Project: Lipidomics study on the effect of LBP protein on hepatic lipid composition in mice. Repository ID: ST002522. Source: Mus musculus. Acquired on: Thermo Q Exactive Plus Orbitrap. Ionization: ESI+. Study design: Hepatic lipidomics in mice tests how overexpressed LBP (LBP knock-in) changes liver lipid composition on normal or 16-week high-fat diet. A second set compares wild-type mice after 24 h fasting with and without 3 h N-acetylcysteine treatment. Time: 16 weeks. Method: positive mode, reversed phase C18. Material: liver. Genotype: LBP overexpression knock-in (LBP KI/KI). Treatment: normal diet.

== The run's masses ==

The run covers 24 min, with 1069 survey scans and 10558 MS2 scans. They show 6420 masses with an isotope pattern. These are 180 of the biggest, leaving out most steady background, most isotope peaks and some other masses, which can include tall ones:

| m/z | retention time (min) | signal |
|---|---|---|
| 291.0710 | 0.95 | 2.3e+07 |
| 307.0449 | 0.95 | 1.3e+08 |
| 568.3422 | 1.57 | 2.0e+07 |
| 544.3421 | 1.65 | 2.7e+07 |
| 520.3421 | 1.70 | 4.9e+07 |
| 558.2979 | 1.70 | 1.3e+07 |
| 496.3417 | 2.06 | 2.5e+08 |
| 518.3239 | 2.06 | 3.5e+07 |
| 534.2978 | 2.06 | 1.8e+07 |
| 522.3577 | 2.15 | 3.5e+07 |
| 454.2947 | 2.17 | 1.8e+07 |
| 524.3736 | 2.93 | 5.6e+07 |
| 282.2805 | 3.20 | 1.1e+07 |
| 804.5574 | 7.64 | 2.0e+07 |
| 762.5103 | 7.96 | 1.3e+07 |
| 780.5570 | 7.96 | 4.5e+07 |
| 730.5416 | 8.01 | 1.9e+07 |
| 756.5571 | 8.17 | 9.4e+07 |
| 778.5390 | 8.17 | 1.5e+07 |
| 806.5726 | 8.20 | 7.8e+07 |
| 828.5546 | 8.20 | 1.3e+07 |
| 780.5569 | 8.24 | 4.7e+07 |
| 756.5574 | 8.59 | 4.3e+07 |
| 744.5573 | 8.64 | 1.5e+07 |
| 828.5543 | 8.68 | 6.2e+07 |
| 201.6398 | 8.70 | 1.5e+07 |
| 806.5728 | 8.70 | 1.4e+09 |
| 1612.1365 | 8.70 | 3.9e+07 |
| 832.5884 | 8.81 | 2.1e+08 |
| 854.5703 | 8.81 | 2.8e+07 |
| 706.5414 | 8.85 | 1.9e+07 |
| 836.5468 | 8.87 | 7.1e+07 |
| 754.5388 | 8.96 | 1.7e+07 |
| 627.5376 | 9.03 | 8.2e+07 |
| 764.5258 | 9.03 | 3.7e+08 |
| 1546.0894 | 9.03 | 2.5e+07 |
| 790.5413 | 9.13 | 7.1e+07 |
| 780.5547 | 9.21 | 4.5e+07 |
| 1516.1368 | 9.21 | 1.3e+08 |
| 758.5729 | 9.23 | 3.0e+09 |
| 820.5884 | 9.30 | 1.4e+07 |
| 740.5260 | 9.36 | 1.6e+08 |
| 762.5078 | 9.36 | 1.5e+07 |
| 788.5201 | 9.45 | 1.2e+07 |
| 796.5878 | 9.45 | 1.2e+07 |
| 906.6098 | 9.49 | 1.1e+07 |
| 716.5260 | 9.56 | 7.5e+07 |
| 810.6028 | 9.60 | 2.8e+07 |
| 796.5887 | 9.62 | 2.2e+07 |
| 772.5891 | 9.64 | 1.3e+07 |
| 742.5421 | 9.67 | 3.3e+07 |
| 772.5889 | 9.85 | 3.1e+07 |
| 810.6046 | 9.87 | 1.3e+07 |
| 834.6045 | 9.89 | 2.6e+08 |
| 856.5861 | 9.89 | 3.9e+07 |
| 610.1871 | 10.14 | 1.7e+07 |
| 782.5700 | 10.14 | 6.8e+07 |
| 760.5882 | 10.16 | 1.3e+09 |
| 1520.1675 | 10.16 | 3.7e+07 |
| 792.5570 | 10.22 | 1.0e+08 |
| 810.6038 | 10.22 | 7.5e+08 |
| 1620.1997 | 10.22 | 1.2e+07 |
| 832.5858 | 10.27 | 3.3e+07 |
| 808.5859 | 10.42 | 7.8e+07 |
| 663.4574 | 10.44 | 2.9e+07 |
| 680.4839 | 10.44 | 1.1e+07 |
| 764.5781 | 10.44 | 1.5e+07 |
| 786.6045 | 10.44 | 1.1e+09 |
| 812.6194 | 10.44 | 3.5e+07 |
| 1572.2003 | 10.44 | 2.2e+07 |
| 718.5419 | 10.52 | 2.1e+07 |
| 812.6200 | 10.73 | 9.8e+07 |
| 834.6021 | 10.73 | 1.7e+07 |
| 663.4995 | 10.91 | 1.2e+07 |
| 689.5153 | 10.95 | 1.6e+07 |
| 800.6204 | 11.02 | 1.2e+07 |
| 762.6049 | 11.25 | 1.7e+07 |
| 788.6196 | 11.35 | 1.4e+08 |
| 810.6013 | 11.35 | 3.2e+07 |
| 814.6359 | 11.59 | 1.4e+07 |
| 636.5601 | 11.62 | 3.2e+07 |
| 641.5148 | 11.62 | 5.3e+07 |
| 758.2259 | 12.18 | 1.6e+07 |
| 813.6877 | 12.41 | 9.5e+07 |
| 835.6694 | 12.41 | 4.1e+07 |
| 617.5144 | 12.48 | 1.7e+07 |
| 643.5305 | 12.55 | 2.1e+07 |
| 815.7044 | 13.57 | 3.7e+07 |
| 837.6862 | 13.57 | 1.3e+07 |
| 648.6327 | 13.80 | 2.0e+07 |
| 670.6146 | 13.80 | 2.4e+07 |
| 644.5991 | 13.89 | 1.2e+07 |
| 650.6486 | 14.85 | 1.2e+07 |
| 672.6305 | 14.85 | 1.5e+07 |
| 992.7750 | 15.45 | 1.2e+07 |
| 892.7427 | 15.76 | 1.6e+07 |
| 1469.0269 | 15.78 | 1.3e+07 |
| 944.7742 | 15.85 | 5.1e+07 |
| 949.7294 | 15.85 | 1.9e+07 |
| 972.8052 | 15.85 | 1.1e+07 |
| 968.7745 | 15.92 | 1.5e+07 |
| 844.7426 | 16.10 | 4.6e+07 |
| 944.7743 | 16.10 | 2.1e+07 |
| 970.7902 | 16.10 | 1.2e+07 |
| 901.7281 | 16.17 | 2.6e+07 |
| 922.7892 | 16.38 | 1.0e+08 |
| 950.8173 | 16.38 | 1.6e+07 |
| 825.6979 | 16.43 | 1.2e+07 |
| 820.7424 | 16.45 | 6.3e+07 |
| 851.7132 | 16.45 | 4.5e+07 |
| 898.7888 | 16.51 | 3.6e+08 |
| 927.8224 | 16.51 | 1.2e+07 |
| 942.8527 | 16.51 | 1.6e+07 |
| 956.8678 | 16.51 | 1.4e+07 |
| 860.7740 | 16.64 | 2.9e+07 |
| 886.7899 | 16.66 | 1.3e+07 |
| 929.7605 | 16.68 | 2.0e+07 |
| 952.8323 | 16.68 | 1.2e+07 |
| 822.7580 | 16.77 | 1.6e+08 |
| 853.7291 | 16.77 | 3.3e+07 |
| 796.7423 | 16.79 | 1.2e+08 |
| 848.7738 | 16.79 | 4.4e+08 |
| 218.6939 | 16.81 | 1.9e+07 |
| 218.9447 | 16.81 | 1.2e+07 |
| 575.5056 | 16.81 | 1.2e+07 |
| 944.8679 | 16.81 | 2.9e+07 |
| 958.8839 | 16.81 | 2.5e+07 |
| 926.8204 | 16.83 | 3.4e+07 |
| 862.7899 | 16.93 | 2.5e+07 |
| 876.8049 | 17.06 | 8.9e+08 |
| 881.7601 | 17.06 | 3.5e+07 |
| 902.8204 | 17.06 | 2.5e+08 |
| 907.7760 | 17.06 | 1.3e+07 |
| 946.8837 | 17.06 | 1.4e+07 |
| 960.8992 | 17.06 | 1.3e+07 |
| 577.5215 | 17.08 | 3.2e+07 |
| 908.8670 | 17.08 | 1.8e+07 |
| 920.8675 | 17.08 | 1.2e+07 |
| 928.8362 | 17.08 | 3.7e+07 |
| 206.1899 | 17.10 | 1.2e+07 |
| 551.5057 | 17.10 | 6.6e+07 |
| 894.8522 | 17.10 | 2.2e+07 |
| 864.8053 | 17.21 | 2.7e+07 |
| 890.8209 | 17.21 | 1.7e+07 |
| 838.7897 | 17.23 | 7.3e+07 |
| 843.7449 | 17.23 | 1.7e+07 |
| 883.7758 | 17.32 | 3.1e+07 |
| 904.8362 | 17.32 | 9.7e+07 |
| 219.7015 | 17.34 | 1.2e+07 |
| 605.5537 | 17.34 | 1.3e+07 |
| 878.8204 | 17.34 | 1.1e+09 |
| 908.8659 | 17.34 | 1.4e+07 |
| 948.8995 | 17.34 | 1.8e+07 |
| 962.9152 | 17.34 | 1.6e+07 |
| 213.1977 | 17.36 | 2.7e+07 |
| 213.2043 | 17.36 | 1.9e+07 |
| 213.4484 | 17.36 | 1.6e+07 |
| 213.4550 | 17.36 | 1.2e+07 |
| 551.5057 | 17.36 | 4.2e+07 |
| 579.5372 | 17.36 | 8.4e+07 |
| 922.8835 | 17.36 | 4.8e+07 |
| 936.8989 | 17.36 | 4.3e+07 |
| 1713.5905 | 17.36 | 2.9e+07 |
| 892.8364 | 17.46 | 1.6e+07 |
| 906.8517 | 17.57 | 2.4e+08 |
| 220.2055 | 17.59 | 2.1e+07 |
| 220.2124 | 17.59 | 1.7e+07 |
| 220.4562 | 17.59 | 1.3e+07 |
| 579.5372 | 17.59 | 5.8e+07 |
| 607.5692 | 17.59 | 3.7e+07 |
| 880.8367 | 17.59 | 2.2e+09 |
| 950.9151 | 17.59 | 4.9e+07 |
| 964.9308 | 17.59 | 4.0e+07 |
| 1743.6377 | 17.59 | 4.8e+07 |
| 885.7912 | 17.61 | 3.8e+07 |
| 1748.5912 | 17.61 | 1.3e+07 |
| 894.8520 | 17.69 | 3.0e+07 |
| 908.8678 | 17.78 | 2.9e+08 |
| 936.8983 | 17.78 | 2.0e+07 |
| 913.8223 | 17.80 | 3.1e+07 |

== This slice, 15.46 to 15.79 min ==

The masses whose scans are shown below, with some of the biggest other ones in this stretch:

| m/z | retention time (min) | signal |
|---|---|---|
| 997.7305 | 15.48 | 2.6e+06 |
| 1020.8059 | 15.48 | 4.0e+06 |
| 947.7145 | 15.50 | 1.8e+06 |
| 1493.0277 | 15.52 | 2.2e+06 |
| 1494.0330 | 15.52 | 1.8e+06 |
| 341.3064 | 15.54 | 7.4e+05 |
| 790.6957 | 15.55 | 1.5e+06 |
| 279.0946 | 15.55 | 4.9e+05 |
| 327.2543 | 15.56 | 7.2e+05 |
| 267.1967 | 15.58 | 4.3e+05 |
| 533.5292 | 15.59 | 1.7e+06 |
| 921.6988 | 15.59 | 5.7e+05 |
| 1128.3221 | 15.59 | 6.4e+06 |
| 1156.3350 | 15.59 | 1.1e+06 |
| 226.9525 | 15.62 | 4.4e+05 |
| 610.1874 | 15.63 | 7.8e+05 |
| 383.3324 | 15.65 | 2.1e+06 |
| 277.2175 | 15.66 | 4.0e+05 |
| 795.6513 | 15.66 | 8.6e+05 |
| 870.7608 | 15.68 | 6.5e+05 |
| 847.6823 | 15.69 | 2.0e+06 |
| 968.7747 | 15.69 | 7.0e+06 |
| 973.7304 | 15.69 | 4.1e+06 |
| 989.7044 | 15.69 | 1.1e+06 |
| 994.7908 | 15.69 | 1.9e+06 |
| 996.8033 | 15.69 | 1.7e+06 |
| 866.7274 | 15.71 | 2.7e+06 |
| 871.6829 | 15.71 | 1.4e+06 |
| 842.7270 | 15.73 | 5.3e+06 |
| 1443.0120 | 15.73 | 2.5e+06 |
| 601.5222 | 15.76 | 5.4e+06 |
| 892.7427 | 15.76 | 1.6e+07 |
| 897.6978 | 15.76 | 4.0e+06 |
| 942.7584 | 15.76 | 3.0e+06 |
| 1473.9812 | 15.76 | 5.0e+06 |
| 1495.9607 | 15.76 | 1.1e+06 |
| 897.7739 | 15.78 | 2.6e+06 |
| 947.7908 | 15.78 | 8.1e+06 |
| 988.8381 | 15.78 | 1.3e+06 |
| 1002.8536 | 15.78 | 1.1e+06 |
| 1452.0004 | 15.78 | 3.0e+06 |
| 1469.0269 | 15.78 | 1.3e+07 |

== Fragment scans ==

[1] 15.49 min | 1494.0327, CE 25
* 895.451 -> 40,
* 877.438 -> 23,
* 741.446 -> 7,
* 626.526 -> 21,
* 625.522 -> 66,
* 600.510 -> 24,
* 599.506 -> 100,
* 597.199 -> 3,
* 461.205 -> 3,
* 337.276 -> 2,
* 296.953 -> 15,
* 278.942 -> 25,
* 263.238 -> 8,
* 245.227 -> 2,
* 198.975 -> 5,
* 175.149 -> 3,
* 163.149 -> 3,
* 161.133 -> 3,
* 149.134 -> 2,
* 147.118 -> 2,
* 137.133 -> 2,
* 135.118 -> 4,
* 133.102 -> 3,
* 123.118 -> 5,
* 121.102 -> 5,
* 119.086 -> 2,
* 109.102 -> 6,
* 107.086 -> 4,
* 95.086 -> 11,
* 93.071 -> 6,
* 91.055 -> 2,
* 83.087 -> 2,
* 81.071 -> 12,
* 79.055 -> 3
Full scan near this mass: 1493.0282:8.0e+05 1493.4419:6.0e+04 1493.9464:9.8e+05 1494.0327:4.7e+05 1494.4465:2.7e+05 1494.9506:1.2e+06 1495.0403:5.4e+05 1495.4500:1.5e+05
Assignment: Ion formula probably C83H148NO17P2+. What was isolated is the M+1 isotope of that ion. The spectrum may be mixed.

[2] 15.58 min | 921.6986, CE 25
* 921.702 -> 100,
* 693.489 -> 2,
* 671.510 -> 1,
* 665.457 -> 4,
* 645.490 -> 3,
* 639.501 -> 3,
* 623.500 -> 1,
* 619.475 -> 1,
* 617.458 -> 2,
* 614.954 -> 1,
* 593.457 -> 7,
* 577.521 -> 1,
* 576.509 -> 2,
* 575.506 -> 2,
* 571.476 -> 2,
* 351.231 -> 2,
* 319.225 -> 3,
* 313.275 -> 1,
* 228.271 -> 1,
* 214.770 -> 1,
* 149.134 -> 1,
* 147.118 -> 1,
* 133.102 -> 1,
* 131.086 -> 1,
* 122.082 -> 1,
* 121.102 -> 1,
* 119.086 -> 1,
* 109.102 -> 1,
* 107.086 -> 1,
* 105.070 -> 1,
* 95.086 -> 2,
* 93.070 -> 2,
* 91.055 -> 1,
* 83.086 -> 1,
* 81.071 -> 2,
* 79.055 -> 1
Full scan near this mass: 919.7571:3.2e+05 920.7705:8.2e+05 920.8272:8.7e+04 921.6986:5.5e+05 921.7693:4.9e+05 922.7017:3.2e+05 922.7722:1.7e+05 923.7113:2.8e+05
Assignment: Ion formula probably C59H94NaO6+.
Peak assignments:
  79.055 = C6H7+
  81.071 = C6H9+
  83.086 = C6H11+
  91.055 = C7H7+
  93.070 = C7H9+
  95.086 = C7H11+
  105.070 = C8H9+
  107.086 = C8H11+
  109.102 = C8H13+
  119.086 = C9H11+
  121.102 = C9H13+
  131.086 = C10H11+
  133.102 = C10H13+
  147.118 = C11H15+
  149.134 = C11H17+
  313.275 = C19H37O3+
  575.506 = C35H68NaO4+
  577.521 = C35H70NaO4+
  593.457 = C37H62NaO4+
  617.458 = C39H62NaO4+
  645.490 = C41H66NaO4+
  665.457 = C43H62NaO4+
  671.510 = C45H67O4+
  693.489 = C45H66NaO4+
  921.702 = precursor

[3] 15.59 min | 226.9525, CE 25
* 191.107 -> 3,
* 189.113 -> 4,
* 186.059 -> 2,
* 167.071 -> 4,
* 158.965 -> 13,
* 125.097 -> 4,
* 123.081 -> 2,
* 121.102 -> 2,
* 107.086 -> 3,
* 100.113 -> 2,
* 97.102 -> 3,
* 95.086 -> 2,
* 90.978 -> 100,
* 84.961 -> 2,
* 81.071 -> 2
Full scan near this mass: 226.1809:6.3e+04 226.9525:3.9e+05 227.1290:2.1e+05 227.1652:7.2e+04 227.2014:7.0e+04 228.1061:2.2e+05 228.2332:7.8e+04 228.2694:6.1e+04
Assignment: Likely salt cluster ion. Confidence 0.97. The spectrum may be mixed.

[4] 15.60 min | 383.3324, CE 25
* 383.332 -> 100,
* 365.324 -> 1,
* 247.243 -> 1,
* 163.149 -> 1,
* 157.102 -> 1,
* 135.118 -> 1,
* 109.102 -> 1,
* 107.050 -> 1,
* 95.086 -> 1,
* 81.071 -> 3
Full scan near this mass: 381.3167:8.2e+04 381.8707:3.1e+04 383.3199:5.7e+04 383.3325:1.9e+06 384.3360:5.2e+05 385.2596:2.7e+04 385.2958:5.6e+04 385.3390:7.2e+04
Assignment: Tentatively 3,5-cholestadien-7-one, CC(C)CCCC(C)C1CCC2C3C(=O)C=C4C=CCCC4(C)C3CCC12C (C27H42O, [M+H]+). Confidence 0.51. Likely class: Steroids and steroid derivatives.
Peak assignments:
  81.071 = C6H9+
  95.086 = C7H11+
  107.050 = C7H7O+
  109.102 = C8H13+
  135.118 = C10H15+
  157.102 = C12H13+
  163.149 = C12H19+
  247.243 = C18H31+
  365.324 = C27H41+ loss of H2O
  383.332 = precursor
Candidates, with the chance of each:
  0.51 3,5-cholestadien-7-one, CC(C)CCCC(C)C1CCC2C3C(=O)C=C4C=CCCC4(C)C3CCC12C as [M+H]+
  0.13 CC(C)CCCC(C)C1CCC2C3=CC=C4CC(=O)CCC4(C)C3CCC21C as [M+H]+
  0.04 7-Oxocholesterol, CC(C)CCCC(C)C1CCC2C3C(=O)C=C4CC(O)CCC4(C)C3CCC12C as [M+H-H2O]+
  0.04 CC(C)CCCC(C)C1CCC2C3C(C=O)=C4C=CCCC4(C)C3CCC12C as [M+H]+
  0.28 not listed

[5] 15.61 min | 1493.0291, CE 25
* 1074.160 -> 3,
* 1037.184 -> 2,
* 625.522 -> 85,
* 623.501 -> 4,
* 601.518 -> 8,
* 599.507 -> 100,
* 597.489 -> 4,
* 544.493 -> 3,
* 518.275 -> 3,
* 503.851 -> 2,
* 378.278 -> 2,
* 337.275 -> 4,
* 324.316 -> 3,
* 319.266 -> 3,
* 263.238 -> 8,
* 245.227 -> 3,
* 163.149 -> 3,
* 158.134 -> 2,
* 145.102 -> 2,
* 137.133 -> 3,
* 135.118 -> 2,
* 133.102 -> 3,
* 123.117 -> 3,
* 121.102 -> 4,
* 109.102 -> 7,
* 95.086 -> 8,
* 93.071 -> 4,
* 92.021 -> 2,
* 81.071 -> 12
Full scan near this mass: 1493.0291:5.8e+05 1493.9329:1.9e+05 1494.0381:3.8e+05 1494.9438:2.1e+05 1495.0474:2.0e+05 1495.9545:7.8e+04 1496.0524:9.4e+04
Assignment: Ion formula probably C83H148NO17P2+. Much of the strong signal is not assigned to this ion.

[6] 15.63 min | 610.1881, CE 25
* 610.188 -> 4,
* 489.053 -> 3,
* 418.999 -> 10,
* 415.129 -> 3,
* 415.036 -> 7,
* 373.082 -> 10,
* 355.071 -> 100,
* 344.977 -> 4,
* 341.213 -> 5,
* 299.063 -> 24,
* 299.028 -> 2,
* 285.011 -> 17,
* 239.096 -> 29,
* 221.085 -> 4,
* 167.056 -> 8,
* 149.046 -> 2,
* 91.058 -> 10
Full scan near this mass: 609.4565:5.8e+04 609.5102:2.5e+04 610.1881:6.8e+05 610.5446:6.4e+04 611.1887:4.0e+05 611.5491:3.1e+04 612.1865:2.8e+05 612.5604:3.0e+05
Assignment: Likely siloxane background ion. Confidence 0.95.

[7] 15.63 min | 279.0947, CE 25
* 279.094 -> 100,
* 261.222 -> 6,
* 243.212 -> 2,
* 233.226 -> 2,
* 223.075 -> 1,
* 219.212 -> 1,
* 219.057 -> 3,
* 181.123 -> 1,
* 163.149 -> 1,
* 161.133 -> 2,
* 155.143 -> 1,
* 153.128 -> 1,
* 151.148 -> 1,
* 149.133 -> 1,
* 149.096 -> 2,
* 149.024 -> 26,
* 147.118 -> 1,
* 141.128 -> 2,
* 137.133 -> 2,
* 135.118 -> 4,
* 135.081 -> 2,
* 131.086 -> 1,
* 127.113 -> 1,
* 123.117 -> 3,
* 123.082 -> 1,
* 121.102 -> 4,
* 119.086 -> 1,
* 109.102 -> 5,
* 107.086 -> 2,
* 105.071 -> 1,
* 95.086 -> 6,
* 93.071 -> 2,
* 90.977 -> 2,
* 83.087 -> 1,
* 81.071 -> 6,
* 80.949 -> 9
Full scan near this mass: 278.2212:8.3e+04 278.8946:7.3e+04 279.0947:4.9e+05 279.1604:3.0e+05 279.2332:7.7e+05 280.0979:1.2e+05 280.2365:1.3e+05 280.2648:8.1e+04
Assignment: Ion formula probably C18H16OP+. A better scan would help confirm this. The spectrum may be mixed.

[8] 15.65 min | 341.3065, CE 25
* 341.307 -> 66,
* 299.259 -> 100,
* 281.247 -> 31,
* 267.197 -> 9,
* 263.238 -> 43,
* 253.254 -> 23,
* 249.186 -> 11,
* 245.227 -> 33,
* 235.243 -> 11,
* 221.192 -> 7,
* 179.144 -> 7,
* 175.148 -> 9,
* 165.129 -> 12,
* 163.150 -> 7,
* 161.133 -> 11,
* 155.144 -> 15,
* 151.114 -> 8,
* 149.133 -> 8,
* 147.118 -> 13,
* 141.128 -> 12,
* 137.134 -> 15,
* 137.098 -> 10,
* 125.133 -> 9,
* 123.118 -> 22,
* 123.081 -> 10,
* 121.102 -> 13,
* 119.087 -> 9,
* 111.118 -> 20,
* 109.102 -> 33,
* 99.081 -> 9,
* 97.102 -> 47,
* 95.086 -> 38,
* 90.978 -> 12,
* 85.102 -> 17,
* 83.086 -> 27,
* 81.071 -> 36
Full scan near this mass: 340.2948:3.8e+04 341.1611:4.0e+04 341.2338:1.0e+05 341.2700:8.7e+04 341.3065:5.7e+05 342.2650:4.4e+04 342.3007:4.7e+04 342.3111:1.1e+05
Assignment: Likely formula C21H40O3 ([M+H]+, ion C21H41O3+). Confidence 0.84.
Peak assignments:
  81.071 = C6H9+
  83.086 = C6H11+
  85.102 = C6H13+
  95.086 = C7H11+
  97.102 = C7H13+
  99.081 = C6H11O+
  109.102 = C8H13+
  111.118 = C8H15+
  119.087 = C9H11+
  121.102 = C9H13+
  123.081 = C8H11O+
  123.118 = C9H15+
  125.133 = C9H17+
  137.098 = C9H13O+
  137.134 = C10H17+
  141.128 = C9H17O+
  147.118 = C11H15+
  149.133 = C11H17+
  151.114 = C10H15O+
  155.144 = C10H19O+
  163.150 = C12H19+
  165.129 = C11H17O+
  179.144 = C12H19O+
  253.254 = C17H33O+ loss of C4H8O2
  341.307 = precursor

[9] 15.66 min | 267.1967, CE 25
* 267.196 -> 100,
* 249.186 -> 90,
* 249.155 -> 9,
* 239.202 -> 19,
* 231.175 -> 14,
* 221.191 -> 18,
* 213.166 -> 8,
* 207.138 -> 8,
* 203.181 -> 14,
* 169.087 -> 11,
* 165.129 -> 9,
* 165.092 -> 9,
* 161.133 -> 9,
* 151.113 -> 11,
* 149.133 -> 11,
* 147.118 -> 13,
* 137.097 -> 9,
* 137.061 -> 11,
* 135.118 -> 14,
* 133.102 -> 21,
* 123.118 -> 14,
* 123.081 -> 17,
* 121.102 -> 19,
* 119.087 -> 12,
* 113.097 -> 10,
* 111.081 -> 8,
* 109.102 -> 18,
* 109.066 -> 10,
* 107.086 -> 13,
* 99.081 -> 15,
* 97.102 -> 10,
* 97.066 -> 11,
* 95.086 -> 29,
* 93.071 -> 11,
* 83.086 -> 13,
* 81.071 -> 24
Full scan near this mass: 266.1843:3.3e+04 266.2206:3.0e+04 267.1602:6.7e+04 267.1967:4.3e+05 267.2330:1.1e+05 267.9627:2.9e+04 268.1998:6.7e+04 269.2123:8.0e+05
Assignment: Neutral losses: H2O to 249.186, CO to 239.202, CH2O2 to 221.191, CH2O2 + H2O to 203.181. Small ions: 165.129 C11H17O+, 151.113 C10H15O+, 149.133 C11H17+, 147.118 C11H15+, 137.097 C9H13O+, 135.118 C10H15+, 133.102 C10H13+, 123.118 C9H15+, 123.081 C8H11O+, 121.102 C9H13+, 119.087 C9H11+, 113.097 C7H13O+, 111.081 C7H11O+, 109.102 C8H13+, 109.066 C7H9O+, 107.086 C8H11+, 99.081 C6H11O+, 97.102 C7H13+, 97.066 C6H9O+, 95.086 C7H11+, 93.071 C7H9+, 83.086 C6H11+, 81.071 C6H9+.

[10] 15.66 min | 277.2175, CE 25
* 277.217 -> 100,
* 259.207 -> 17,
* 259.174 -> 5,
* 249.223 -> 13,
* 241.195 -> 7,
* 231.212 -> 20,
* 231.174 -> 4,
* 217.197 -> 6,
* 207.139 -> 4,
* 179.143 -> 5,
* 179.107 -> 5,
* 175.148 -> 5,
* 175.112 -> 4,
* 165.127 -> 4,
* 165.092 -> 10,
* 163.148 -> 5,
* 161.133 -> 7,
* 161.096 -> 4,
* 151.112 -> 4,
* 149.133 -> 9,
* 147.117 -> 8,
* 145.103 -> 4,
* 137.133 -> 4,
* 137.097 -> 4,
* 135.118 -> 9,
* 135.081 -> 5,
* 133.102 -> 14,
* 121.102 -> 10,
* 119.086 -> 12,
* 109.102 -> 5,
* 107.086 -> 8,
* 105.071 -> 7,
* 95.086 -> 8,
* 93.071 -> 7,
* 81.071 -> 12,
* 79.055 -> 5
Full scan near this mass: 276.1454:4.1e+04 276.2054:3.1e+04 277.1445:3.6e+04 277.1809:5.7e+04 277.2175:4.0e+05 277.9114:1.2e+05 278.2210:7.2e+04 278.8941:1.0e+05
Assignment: Ion formula C18H29O2+; adduct and structure open. May be an in-source fragment. Confidence 1.00.
Peak assignments:
  79.055 = C6H7+
  81.071 = C6H9+
  93.071 = C7H9+
  95.086 = C7H11+
  105.071 = C8H9+
  107.086 = C8H11+
  109.102 = C8H13+
  119.086 = C9H11+
  121.102 = C9H13+
  133.102 = C10H13+
  135.081 = C9H11O+
  135.118 = C10H15+
  137.097 = C9H13O+
  137.133 = C10H17+
  145.103 = C11H13+
  147.117 = C11H15+
  149.133 = C11H17+
  151.112 = C10H15O+
  161.133 = C12H17+
  165.092 = C10H13O2+
  179.107 = C11H15O2+ loss of C7H14
  207.139 = C13H19O2+ loss of C5H10
  217.197 = C16H25+ loss of C2H4O2
  249.223 = C17H29O+ loss of CO
  277.217 = precursor

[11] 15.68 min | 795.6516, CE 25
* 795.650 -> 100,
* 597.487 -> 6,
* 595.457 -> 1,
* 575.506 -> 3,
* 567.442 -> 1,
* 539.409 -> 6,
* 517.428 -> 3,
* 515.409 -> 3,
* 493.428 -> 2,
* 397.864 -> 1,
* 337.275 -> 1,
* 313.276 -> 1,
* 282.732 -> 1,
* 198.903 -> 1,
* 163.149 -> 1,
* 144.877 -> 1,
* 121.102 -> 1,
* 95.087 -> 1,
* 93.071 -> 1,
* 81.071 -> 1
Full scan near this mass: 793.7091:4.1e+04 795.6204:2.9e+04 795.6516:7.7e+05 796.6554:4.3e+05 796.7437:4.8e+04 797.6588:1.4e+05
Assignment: Ion formula probably C49H88NaO6+. Another ion of the same compound would help confirm this.

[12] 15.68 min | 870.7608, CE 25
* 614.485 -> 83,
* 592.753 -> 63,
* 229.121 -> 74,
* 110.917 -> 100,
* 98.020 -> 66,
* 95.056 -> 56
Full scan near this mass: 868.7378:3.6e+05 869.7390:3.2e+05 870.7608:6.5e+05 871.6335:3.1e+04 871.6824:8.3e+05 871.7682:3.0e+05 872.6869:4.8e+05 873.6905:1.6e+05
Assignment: Ion formula C55H100NO6+; adduct and structure open. A better scan would help confirm this.

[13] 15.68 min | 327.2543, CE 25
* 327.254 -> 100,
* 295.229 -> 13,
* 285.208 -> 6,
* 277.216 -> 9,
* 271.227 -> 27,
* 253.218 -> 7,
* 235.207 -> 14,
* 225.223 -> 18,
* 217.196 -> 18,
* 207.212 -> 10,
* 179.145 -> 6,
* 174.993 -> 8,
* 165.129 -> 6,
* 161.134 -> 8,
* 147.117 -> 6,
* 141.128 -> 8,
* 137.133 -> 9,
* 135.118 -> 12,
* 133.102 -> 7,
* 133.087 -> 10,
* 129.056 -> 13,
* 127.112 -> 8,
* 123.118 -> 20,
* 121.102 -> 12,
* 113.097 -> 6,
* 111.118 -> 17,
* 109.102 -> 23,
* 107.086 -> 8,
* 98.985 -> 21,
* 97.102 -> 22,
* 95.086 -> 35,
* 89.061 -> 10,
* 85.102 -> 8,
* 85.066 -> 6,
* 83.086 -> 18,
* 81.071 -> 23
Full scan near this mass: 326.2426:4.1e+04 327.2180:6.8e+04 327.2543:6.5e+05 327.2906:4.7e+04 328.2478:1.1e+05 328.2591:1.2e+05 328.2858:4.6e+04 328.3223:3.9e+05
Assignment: Ion formula C19H35O4+; adduct and structure open. Confidence 0.97.
Peak assignments:
  81.071 = C6H9+
  83.086 = C6H11+
  85.066 = C5H9O+
  85.102 = C6H13+
  95.086 = C7H11+
  97.102 = C7H13+
  107.086 = C8H11+
  109.102 = C8H13+
  111.118 = C8H15+
  113.097 = C7H13O+
  121.102 = C9H13+
  123.118 = C9H15+
  127.112 = C8H15O+
  129.056 = C6H9O3+
  133.102 = C10H13+
  135.118 = C10H15+
  137.133 = C10H17+
  141.128 = C9H17O+
  147.117 = C11H15+
  161.134 = C12H17+
  165.129 = C11H17O+
  179.145 = C12H19O+
  207.212 = C15H27+
  217.196 = C16H25+
  225.223 = C15H29O+
  253.218 = C16H29O2+ loss of C3H6O2
  285.208 = C16H29O4+ loss of C3H6
  295.229 = C18H31O3+ loss of CH4O
  327.254 = precursor

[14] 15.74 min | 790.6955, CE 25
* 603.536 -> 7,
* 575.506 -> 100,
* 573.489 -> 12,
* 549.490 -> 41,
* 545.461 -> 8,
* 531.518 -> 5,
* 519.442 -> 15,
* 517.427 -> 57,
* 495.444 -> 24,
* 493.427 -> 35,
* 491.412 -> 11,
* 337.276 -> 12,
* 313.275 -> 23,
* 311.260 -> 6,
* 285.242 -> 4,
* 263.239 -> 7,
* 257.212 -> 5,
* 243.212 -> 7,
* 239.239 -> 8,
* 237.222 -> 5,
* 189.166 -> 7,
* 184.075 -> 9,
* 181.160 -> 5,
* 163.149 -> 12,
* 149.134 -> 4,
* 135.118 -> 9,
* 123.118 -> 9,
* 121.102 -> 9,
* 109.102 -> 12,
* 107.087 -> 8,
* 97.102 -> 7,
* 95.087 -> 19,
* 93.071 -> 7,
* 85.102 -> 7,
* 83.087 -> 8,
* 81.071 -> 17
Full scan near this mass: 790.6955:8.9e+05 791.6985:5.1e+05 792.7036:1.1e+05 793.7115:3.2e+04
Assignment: Lipid: TG 46:3 (C49H88O6, [M+NH4]+).
Peak assignments:
  81.071 = C6H9+
  83.087 = C6H11+
  85.102 = C6H13+
  93.071 = C7H9+
  95.087 = C7H11+
  97.102 = C7H13+
  107.087 = C8H11+
  109.102 = C8H13+
  121.102 = C9H13+
  123.118 = C9H15+
  135.118 = C10H15+
  149.134 = C11H17+
  163.149 = C12H19+
  181.160 = C12H21O+
  189.166 = C14H21+
  239.239 = C16H31O+
  243.212 = C18H27+
  263.239 = C18H31O+
  311.260 = C19H35O3+
  337.276 = C21H37O3+
  491.412 = C31H55O4+
  495.444 = C31H59O4+
  531.518 = C36H67O2+
  545.461 = C35H61O4+
  549.490 = C35H65O4+

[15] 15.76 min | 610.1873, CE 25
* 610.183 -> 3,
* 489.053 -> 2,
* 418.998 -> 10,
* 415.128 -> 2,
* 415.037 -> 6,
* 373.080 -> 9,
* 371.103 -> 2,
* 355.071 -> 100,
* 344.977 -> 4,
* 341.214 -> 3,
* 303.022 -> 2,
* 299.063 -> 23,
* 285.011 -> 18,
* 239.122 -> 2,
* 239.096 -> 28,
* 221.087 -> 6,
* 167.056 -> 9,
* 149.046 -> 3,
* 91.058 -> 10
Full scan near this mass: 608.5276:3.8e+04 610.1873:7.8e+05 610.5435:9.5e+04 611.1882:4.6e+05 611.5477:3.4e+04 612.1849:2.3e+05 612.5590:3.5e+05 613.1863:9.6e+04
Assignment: Likely siloxane background ion. Confidence 0.95.

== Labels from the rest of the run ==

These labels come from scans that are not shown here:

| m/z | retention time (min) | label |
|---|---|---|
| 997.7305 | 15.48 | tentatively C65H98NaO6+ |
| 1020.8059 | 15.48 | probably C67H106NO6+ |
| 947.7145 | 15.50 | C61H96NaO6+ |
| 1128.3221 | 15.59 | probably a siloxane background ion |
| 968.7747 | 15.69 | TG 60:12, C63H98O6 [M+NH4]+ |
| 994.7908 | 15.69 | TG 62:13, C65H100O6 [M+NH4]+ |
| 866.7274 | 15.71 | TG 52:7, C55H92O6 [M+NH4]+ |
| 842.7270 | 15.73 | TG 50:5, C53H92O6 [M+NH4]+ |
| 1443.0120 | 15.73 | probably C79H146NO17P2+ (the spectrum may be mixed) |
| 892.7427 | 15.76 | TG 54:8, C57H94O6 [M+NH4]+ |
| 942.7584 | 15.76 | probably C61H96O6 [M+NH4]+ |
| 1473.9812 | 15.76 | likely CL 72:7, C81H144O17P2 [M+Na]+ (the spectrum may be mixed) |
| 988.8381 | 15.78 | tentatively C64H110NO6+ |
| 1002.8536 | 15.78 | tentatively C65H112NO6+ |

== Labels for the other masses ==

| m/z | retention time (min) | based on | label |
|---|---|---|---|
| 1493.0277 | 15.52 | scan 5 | tentatively C83H148NO17P2+ (the spectrum may be mixed) |
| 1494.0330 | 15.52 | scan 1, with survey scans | probably an isotope peak of 1493.0277 |
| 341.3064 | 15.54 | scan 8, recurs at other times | probably C21H40O3 [M+H]+ (perhaps background, or a peak's tail) |
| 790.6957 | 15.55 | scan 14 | TG 46:3, C49H88O6 [M+NH4]+ |
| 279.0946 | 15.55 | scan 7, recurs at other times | tentatively C18H16OP+ (the spectrum may be mixed) (perhaps background, or a peak's tail) |
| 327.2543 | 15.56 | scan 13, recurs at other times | C19H35O4+ (perhaps background, or a peak's tail) |
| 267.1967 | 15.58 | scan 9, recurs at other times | not assigned (perhaps background, or a peak's tail) |
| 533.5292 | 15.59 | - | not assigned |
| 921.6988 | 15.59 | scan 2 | tentatively C59H94NaO6+ |
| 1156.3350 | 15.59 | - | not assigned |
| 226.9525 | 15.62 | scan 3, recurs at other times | probably a salt cluster ion (perhaps background, or a peak's tail) |
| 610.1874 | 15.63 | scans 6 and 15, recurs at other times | probably a siloxane background ion (perhaps background, or a peak's tail) |
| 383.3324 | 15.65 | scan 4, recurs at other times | tentatively 3,5-cholestadien-7-one, C27H42O [M+H]+ (perhaps background, or a peak's tail) |
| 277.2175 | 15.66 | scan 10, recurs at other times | C18H29O2+ (perhaps background, or a peak's tail) |
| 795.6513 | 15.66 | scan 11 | tentatively C49H88NaO6+ |
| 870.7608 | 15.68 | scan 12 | probably C55H100NO6+ |
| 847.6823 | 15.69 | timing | probably [M+Na]+ of the molecule that gives 842.7270 (TG 50:5) |
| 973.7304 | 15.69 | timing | probably [M+Na]+ of the molecule that gives 968.7747 (TG 60:12) |
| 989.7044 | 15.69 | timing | probably [M+K]+ of the molecule that gives 968.7747 (TG 60:12) |
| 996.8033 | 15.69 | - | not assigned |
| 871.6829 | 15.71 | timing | probably [M+Na]+ of the molecule that gives 866.7274 (TG 52:7) |
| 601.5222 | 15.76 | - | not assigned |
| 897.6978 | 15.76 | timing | probably [M+Na]+ of the molecule that gives 892.7427 (TG 54:8) |
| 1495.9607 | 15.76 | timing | probably [M+2Na-H]+ of the molecule that gives 1473.9812 (likely CL 72:7) |
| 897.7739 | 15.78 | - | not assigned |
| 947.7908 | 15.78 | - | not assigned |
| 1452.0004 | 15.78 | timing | probably [M+H]+ of the molecule that gives 1473.9812 (likely CL 72:7) |
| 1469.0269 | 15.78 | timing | probably [M+NH4]+ of the molecule that gives 1473.9812 (likely CL 72:7) |

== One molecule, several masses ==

- At 15.69 min, 3 masses probably come from one molecule, TG 60:12 (C63H98O6): 968.7747 [M+NH4]+, 973.7304 [M+Na]+ and 989.7044 [M+K]+.
- At 15.71 min, 2 masses probably come from one molecule, TG 52:7 (C55H92O6): 866.7274 [M+NH4]+ and 871.6829 [M+Na]+.
- At 15.73 min, 2 masses probably come from one molecule, TG 50:5 (C53H92O6): 842.7270 [M+NH4]+ and 847.6823 [M+Na]+.
- At 15.76 min, 2 masses probably come from one molecule, TG 54:8 (C57H94O6): 892.7427 [M+NH4]+ and 897.6978 [M+Na]+.
- At 15.76 min, 4 masses probably come from one molecule, likely CL 72:7 (C81H144O17P2): 1473.9812 [M+Na]+, 1452.0004 [M+H]+, 1469.0269 [M+NH4]+ and 1495.9607 [M+2Na-H]+.